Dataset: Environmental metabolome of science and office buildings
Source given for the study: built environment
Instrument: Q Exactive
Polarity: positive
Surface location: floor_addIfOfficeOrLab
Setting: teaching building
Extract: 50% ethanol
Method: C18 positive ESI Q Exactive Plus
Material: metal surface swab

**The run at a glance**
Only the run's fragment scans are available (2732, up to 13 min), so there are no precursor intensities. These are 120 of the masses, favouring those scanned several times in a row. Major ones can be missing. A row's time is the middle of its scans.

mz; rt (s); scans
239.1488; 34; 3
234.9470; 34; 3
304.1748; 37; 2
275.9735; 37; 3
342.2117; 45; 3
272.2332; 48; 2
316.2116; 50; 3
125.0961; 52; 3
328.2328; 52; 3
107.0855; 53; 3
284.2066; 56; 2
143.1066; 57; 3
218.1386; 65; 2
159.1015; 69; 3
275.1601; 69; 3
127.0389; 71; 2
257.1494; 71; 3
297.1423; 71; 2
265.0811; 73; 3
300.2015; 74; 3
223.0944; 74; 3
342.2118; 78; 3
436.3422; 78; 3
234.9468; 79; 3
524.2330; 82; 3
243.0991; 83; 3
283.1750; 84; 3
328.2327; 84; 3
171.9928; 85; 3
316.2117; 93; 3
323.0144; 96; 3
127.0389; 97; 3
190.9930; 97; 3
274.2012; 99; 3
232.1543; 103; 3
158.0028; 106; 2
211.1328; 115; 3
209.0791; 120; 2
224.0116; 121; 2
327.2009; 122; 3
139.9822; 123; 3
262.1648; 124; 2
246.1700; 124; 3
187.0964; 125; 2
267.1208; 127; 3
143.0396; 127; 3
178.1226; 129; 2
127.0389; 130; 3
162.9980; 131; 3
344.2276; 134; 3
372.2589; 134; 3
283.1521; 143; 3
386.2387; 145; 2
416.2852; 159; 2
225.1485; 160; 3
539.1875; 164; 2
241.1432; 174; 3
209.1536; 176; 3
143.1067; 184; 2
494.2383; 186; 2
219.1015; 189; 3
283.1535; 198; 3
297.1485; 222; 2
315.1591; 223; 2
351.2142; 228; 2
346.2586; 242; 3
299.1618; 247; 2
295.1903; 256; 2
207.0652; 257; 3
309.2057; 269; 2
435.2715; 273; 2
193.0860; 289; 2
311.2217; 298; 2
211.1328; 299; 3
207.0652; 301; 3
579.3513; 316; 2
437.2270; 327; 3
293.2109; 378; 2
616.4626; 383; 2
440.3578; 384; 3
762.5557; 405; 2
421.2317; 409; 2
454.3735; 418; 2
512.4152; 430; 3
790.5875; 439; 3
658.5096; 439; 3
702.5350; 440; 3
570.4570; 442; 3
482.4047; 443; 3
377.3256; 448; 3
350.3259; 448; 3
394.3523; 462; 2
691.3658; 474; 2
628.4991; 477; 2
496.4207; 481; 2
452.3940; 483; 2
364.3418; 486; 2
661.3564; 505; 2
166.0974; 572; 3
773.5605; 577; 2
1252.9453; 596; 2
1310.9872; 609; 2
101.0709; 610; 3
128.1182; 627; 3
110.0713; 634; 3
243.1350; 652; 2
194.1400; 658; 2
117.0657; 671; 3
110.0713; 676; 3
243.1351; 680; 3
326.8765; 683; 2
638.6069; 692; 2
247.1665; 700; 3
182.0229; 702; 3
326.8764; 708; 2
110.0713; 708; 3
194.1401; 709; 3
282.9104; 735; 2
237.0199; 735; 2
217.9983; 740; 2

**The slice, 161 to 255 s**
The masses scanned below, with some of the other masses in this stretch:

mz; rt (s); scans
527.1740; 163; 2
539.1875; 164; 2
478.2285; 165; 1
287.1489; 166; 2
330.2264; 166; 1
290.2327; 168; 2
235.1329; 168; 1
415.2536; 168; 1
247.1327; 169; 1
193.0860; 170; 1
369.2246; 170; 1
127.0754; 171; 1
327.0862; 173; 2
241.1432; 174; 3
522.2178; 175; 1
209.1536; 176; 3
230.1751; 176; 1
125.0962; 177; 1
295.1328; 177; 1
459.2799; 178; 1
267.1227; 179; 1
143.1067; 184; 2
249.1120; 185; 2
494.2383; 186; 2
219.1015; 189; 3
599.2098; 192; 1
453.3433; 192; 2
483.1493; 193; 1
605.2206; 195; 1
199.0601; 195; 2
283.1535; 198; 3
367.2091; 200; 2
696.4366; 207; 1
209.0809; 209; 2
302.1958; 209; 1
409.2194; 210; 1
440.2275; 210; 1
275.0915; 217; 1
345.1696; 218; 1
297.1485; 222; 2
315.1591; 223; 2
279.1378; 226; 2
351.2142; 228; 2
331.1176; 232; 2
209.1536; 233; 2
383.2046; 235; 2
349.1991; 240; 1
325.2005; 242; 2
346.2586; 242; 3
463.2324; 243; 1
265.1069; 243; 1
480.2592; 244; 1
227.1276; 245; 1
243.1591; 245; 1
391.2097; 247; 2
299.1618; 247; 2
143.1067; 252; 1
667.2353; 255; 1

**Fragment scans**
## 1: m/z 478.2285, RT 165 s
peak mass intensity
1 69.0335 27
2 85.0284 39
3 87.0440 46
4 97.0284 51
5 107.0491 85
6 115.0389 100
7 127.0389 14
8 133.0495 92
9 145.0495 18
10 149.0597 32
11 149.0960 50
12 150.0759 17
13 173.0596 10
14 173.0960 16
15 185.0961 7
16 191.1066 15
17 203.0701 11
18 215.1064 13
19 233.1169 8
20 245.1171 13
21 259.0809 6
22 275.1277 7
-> [M+NH4]+ of C21H32O11; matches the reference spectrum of CC(CCc1ccc(O)cc1)OC1OC(COC2OCC(O)(CO)C2O)C(O)C(O)C1O. A positional isomer or stereoisomer could give the same spectrum.

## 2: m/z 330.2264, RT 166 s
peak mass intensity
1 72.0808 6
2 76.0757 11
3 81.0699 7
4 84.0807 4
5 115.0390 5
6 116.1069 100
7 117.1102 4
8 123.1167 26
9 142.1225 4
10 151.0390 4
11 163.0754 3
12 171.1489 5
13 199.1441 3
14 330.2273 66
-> Assigned product ions: 123.1167 C9H15+, 116.1069 C6H14NO+, 76.0757 C3H10NO+. Ion C17H32NO5+, likely [M+H]+ of C17H31NO5; structure open.
Chance of each structure for C17H31NO5 [M+H]+:
COCCN1C(C)(C)CC(OC(=O)CCCC(=O)O)CC1(C)C (in silico) 0.09
COCCN1C(C)(C)CC(OC(=O)CCC(=O)OC)CC1(C)C (in silico) 0.06
something else 0.85

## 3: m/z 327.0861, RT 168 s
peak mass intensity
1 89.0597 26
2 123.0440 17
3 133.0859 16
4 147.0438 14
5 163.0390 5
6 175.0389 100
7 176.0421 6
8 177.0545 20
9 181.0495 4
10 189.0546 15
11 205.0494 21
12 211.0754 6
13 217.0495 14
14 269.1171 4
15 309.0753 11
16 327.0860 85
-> Fragments: 205.0494 C11H9O4+, 189.0546 C11H9O3+, 177.0545 C10H9O3+, 175.0389 C10H7O3+, 147.0438 C9H7O2+, 123.0440 C7H7O2+. Ion formula C18H15O6+; adduct and structure open.

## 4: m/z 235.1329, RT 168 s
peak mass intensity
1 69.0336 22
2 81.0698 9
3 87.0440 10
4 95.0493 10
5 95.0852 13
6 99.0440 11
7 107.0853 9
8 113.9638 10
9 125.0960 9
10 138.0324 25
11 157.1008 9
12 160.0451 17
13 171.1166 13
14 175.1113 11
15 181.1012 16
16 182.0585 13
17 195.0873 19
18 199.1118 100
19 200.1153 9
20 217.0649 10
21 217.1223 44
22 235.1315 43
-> Peaks explained: 217.1223 C14H17O2+, 199.1118 C14H15O+, 181.1012 C14H13+, 69.0336 C4H5O+. Ion formula C14H19O3+; adduct and structure open.

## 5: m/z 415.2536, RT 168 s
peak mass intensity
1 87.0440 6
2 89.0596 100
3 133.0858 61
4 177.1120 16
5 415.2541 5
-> Fragment formulas: 177.1120 C8H17O4+, 133.0858 C6H13O3+, 89.0596 C4H9O2+. Nonaethylene glycol, C18H38O10, [M+H]+, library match (level 2). SMILES OCCOCCOCCOCCOCCOCCOCCOCCOCCO

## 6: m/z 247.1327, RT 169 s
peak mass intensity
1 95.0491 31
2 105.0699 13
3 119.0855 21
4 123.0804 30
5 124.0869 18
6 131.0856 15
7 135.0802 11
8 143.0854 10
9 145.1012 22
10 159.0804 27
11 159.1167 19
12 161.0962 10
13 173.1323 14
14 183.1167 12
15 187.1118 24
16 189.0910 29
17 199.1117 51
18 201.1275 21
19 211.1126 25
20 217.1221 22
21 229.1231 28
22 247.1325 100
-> Fragment formulas: 199.1117 C14H15O+, 189.0910 C12H13O2+, 123.0804 C8H11O+, 95.0491 C6H7O+. Ion formula C15H19O3+; adduct and structure open.

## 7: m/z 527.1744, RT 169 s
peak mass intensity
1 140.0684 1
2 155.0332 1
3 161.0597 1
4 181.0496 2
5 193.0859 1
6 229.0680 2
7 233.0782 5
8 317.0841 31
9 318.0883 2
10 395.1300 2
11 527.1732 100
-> Peaks explained: 395.1300 C17H24NaO9+, 317.0841 C11H18NaO9+, 233.0782 C11H14NaO4+, 181.0496 C9H9O4+. Ion C22H32NaO13+, likely [M+Na]+ of C22H32O13; structure open.
Chance of each structure for C22H32O13 [M+Na]+:
COc1cc(C=CCO)cc(OC)c1OC1OC(COC2OCC(O)(CO)C2O)C(O)C(O)C1O 0.17
something else 0.83

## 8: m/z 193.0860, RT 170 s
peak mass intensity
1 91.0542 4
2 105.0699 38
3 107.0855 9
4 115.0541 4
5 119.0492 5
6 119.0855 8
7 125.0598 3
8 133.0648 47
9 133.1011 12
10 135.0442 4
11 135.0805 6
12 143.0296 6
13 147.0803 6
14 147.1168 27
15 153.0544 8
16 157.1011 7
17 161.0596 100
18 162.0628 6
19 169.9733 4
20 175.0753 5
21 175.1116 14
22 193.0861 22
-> Fragment formulas: 161.0596 C10H9O2+, 133.0648 C9H9O+, 107.0855 C8H11+, 105.0699 C8H9+. Ion formula C11H13O3+; adduct and structure open.

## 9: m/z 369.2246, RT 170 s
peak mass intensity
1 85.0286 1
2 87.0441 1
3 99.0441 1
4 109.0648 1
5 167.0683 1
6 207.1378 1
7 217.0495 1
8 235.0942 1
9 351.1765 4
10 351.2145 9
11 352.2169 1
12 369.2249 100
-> Fragment formulas: 351.2145 C18H32NaO5+, 87.0441 C4H7O2+. Ion C18H34NaO6+, likely [M+Na]+ of C18H34O6; structure open.
Chance of each structure for C18H34O6 [M+Na]+:
Phloionic acid, O=C(O)CCCCCCCC(O)C(O)CCCCCCCC(=O)O 0.14
13-(2,3-dihydroxycyclopentyl)-6,7-dihydroxytridecanoic acid, O=C(O)CCCCC(O)C(O)CCCCCCC1CCC(O)C1O 0.03
something else 0.83

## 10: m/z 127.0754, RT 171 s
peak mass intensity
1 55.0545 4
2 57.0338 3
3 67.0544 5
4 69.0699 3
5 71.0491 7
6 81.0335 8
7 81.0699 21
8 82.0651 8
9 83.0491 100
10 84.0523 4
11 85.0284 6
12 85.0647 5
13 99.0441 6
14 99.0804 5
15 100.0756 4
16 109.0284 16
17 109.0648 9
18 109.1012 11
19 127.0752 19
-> Fragments: 83.0491 C5H7O+, 81.0699 C6H9+. Ion formula C7H11O2+; adduct and structure open.

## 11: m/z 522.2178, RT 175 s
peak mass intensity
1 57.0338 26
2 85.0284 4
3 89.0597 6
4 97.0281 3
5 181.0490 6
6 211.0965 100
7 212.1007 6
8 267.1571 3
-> Peaks explained: 211.0965 C11H15O4+, 57.0338 C3H5O+. Tentative composition C22H36NO13+.

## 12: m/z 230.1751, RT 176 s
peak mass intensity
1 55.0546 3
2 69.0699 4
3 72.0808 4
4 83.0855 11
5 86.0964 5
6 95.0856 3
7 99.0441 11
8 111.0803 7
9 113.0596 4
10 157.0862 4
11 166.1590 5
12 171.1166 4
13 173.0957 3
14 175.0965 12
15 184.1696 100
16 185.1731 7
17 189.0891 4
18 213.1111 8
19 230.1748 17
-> Fragment formulas: 184.1696 C11H22NO+, 99.0441 C5H7O2+, 83.0855 C6H11+. Ion C12H24NO3+, likely [M+H]+ of C12H23NO3; structure open. Class: Carboxylic acids and derivatives.

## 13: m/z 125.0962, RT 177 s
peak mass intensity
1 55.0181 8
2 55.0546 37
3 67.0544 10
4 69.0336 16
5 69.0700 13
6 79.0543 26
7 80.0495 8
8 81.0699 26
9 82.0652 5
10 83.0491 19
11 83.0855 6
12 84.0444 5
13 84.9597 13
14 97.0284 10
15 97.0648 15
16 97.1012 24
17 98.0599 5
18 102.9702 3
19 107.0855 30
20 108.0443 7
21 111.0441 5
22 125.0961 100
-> Assigned ions: 107.0855 C8H11+, 97.1012 C7H13+, 83.0491 C5H7O+, 81.0699 C6H9+, 79.0543 C6H7+, 55.0546 C4H7+. Ion formula C8H13O+; adduct and structure open. May be an in-source fragment.

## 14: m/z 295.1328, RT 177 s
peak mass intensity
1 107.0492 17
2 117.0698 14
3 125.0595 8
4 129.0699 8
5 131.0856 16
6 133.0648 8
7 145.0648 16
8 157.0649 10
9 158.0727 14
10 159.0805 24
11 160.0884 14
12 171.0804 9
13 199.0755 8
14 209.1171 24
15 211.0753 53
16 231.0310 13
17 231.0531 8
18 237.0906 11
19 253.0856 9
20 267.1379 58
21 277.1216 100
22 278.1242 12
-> Assigned product ions: 277.1216 C19H17O2+, 267.1379 C18H19O2+, 211.0753 C14H11O2+. Ion formula C19H19O3+; adduct and structure open.

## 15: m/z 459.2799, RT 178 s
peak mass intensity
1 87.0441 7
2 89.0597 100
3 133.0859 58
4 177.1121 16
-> Assigned ions: 177.1121 C8H17O4+, 133.0859 C6H13O3+, 89.0597 C4H9O2+, 87.0441 C4H7O2+. [M+H]+ of C20H42O11. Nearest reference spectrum decaethylene glycol, OCCOCCOCCOCCOCCOCCOCCOCCOCCOCCO; the fit is partial, so an isomer is as likely.

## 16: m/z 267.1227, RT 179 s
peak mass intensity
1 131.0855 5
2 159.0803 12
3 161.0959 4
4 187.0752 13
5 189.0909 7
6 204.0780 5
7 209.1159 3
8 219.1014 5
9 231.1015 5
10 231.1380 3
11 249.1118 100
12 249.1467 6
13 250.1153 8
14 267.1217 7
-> Assigned product ions: 249.1118 C14H17O4+, 189.0909 C12H13O2+, 187.0752 C12H11O2+, 159.0803 C11H11O+. Ion C14H19O5+, likely [M+H]+ of C14H18O5; structure open.

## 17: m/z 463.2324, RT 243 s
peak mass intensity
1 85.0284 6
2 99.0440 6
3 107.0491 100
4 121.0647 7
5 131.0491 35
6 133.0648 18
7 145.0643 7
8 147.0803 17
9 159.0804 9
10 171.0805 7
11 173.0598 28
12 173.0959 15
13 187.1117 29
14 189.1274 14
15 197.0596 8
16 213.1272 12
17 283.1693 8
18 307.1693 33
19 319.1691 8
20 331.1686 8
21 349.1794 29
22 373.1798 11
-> Assigned product ions: 187.1117 C13H15O+, 131.0491 C9H7O+, 107.0491 C7H7O+. [M+H]+ of C25H34O8. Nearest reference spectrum 2-[1,7-bis(4-hydroxyphenyl)heptan-3-yloxy]-6-(hydroxymethyl)oxane-3,4,5-triol, OCC1OC(OC(CCCCc2ccc(O)cc2)CCc2ccc(O)cc2)C(O)C(O)C1O; the fit is partial, so an isomer is as likely.

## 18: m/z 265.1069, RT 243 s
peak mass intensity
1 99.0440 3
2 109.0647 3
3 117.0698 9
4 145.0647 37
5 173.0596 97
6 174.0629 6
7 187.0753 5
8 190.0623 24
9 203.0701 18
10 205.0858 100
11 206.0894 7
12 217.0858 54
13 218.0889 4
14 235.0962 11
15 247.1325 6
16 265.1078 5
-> Fragments: 217.0858 C13H13O3+, 205.0858 C12H13O3+, 173.0596 C11H9O2+, 145.0647 C10H9O+. Ion formula C14H17O5+; adduct and structure open.

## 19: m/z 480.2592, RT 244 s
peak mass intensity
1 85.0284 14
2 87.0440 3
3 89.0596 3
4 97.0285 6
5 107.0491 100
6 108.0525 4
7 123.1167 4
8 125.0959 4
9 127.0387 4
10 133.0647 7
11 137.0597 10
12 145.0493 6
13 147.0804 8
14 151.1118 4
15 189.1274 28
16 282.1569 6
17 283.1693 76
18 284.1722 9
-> Assigned ions: 283.1693 C19H23O2+, 189.1274 C13H17O+, 147.0804 C10H11O+, 133.0647 C9H9O+, 107.0491 C7H7O+, 85.0284 C4H5O2+. Formula C25H34O8, ion [M+NH4]+. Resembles 2-[1,7-bis(4-hydroxyphenyl)heptan-3-yloxy]-6-(hydroxymethyl)oxane-3,4,5-triol (C(CCC(CCc1ccc(O)cc1)OC1OC(CO)C(O)C(O)C1O)Cc1ccc(O)cc1) but not peak for peak; possibly an isomer.

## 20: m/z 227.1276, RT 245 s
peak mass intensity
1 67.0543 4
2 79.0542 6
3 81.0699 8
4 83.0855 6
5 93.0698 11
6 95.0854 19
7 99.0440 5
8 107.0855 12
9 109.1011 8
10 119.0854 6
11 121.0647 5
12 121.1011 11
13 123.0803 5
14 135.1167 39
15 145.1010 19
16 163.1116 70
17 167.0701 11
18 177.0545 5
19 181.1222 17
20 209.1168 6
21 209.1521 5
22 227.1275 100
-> Assigned ions: 181.1222 C11H17O2+, 163.1116 C11H15O+, 145.1010 C11H13+, 135.1167 C10H15+, 107.0855 C8H11+, 95.0854 C7H11+. Ion formula C12H19O4+; adduct and structure open.

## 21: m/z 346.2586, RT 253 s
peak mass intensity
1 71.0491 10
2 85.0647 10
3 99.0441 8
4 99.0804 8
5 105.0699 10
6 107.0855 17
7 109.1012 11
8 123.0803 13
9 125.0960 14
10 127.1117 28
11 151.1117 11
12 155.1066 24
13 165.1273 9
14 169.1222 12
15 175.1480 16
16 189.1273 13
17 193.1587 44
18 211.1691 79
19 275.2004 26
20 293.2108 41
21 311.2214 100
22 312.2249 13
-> Ion C18H36NO5+, likely [M+NH4]+ of C18H32O5; structure open.

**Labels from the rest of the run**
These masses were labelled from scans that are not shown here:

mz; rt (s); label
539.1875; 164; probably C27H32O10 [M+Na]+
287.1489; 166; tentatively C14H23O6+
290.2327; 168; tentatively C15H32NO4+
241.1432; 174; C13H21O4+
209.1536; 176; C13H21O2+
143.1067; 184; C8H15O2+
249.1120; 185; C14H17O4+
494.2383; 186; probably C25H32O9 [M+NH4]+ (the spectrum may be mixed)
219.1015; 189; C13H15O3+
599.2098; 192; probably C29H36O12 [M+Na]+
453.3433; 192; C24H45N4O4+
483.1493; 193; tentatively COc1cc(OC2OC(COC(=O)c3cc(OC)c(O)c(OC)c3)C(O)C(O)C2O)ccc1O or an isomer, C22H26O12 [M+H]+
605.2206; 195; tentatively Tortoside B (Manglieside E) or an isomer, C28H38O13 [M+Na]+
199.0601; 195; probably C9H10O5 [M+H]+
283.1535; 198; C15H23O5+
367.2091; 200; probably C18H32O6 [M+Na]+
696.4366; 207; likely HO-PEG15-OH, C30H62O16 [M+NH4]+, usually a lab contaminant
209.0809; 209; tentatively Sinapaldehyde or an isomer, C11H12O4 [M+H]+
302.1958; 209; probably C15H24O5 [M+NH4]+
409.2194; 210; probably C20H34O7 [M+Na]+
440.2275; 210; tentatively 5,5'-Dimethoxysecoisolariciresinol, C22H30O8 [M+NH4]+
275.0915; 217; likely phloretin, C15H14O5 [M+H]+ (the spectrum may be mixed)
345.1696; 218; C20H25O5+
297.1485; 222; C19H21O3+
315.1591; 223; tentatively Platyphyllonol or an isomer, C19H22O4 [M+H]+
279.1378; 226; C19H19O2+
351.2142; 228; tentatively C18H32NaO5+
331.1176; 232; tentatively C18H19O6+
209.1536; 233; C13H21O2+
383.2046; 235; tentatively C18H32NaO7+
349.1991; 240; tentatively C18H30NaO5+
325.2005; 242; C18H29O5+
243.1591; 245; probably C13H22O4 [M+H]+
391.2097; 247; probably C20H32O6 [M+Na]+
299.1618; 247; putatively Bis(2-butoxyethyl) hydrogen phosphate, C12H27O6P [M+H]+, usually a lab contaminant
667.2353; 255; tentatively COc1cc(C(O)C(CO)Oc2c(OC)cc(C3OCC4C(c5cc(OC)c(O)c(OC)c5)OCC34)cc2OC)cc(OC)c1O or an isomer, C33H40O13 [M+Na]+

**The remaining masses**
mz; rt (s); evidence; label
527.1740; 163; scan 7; probably C22H32O13 [M+Na]+
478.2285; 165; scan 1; putatively CC(CCc1ccc(O)cc1)OC1OC(COC2OCC(O)(CO)C2O)C(O)C(O)C1O or an isomer, C21H32O11 [M+NH4]+
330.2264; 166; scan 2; probably C17H31NO5 [M+H]+
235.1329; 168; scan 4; C14H19O3+
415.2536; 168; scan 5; putatively Nonaethylene glycol, C18H38O10 [M+H]+, usually a lab contaminant
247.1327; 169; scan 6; C15H19O3+
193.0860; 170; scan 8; C11H13O3+
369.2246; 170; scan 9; probably C18H34O6 [M+Na]+
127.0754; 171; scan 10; C7H11O2+
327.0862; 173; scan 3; C18H15O6+
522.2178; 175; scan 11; tentatively C22H36NO13+
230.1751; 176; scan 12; probably C12H23NO3 [M+H]+
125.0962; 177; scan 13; C8H13O+
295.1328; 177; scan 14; C19H19O3+
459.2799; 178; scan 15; tentatively decaethylene glycol or an isomer, C20H42O11 [M+H]+, usually a lab contaminant
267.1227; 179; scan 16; probably C14H18O5 [M+H]+
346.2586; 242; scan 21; probably C18H32O5 [M+NH4]+
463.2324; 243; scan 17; tentatively 2-[1,7-bis(4-hydroxyphenyl)heptan-3-yloxy]-6-(hydroxymethyl)oxane-3,4,5-triol or an isomer, C25H34O8 [M+H]+
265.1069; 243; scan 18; C14H17O5+
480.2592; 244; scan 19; tentatively 2-[1,7-bis(4-hydroxyphenyl)heptan-3-yloxy]-6-(hydroxymethyl)oxane-3,4,5-triol or an isomer, C25H34O8 [M+NH4]+
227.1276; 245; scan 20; C12H19O4+
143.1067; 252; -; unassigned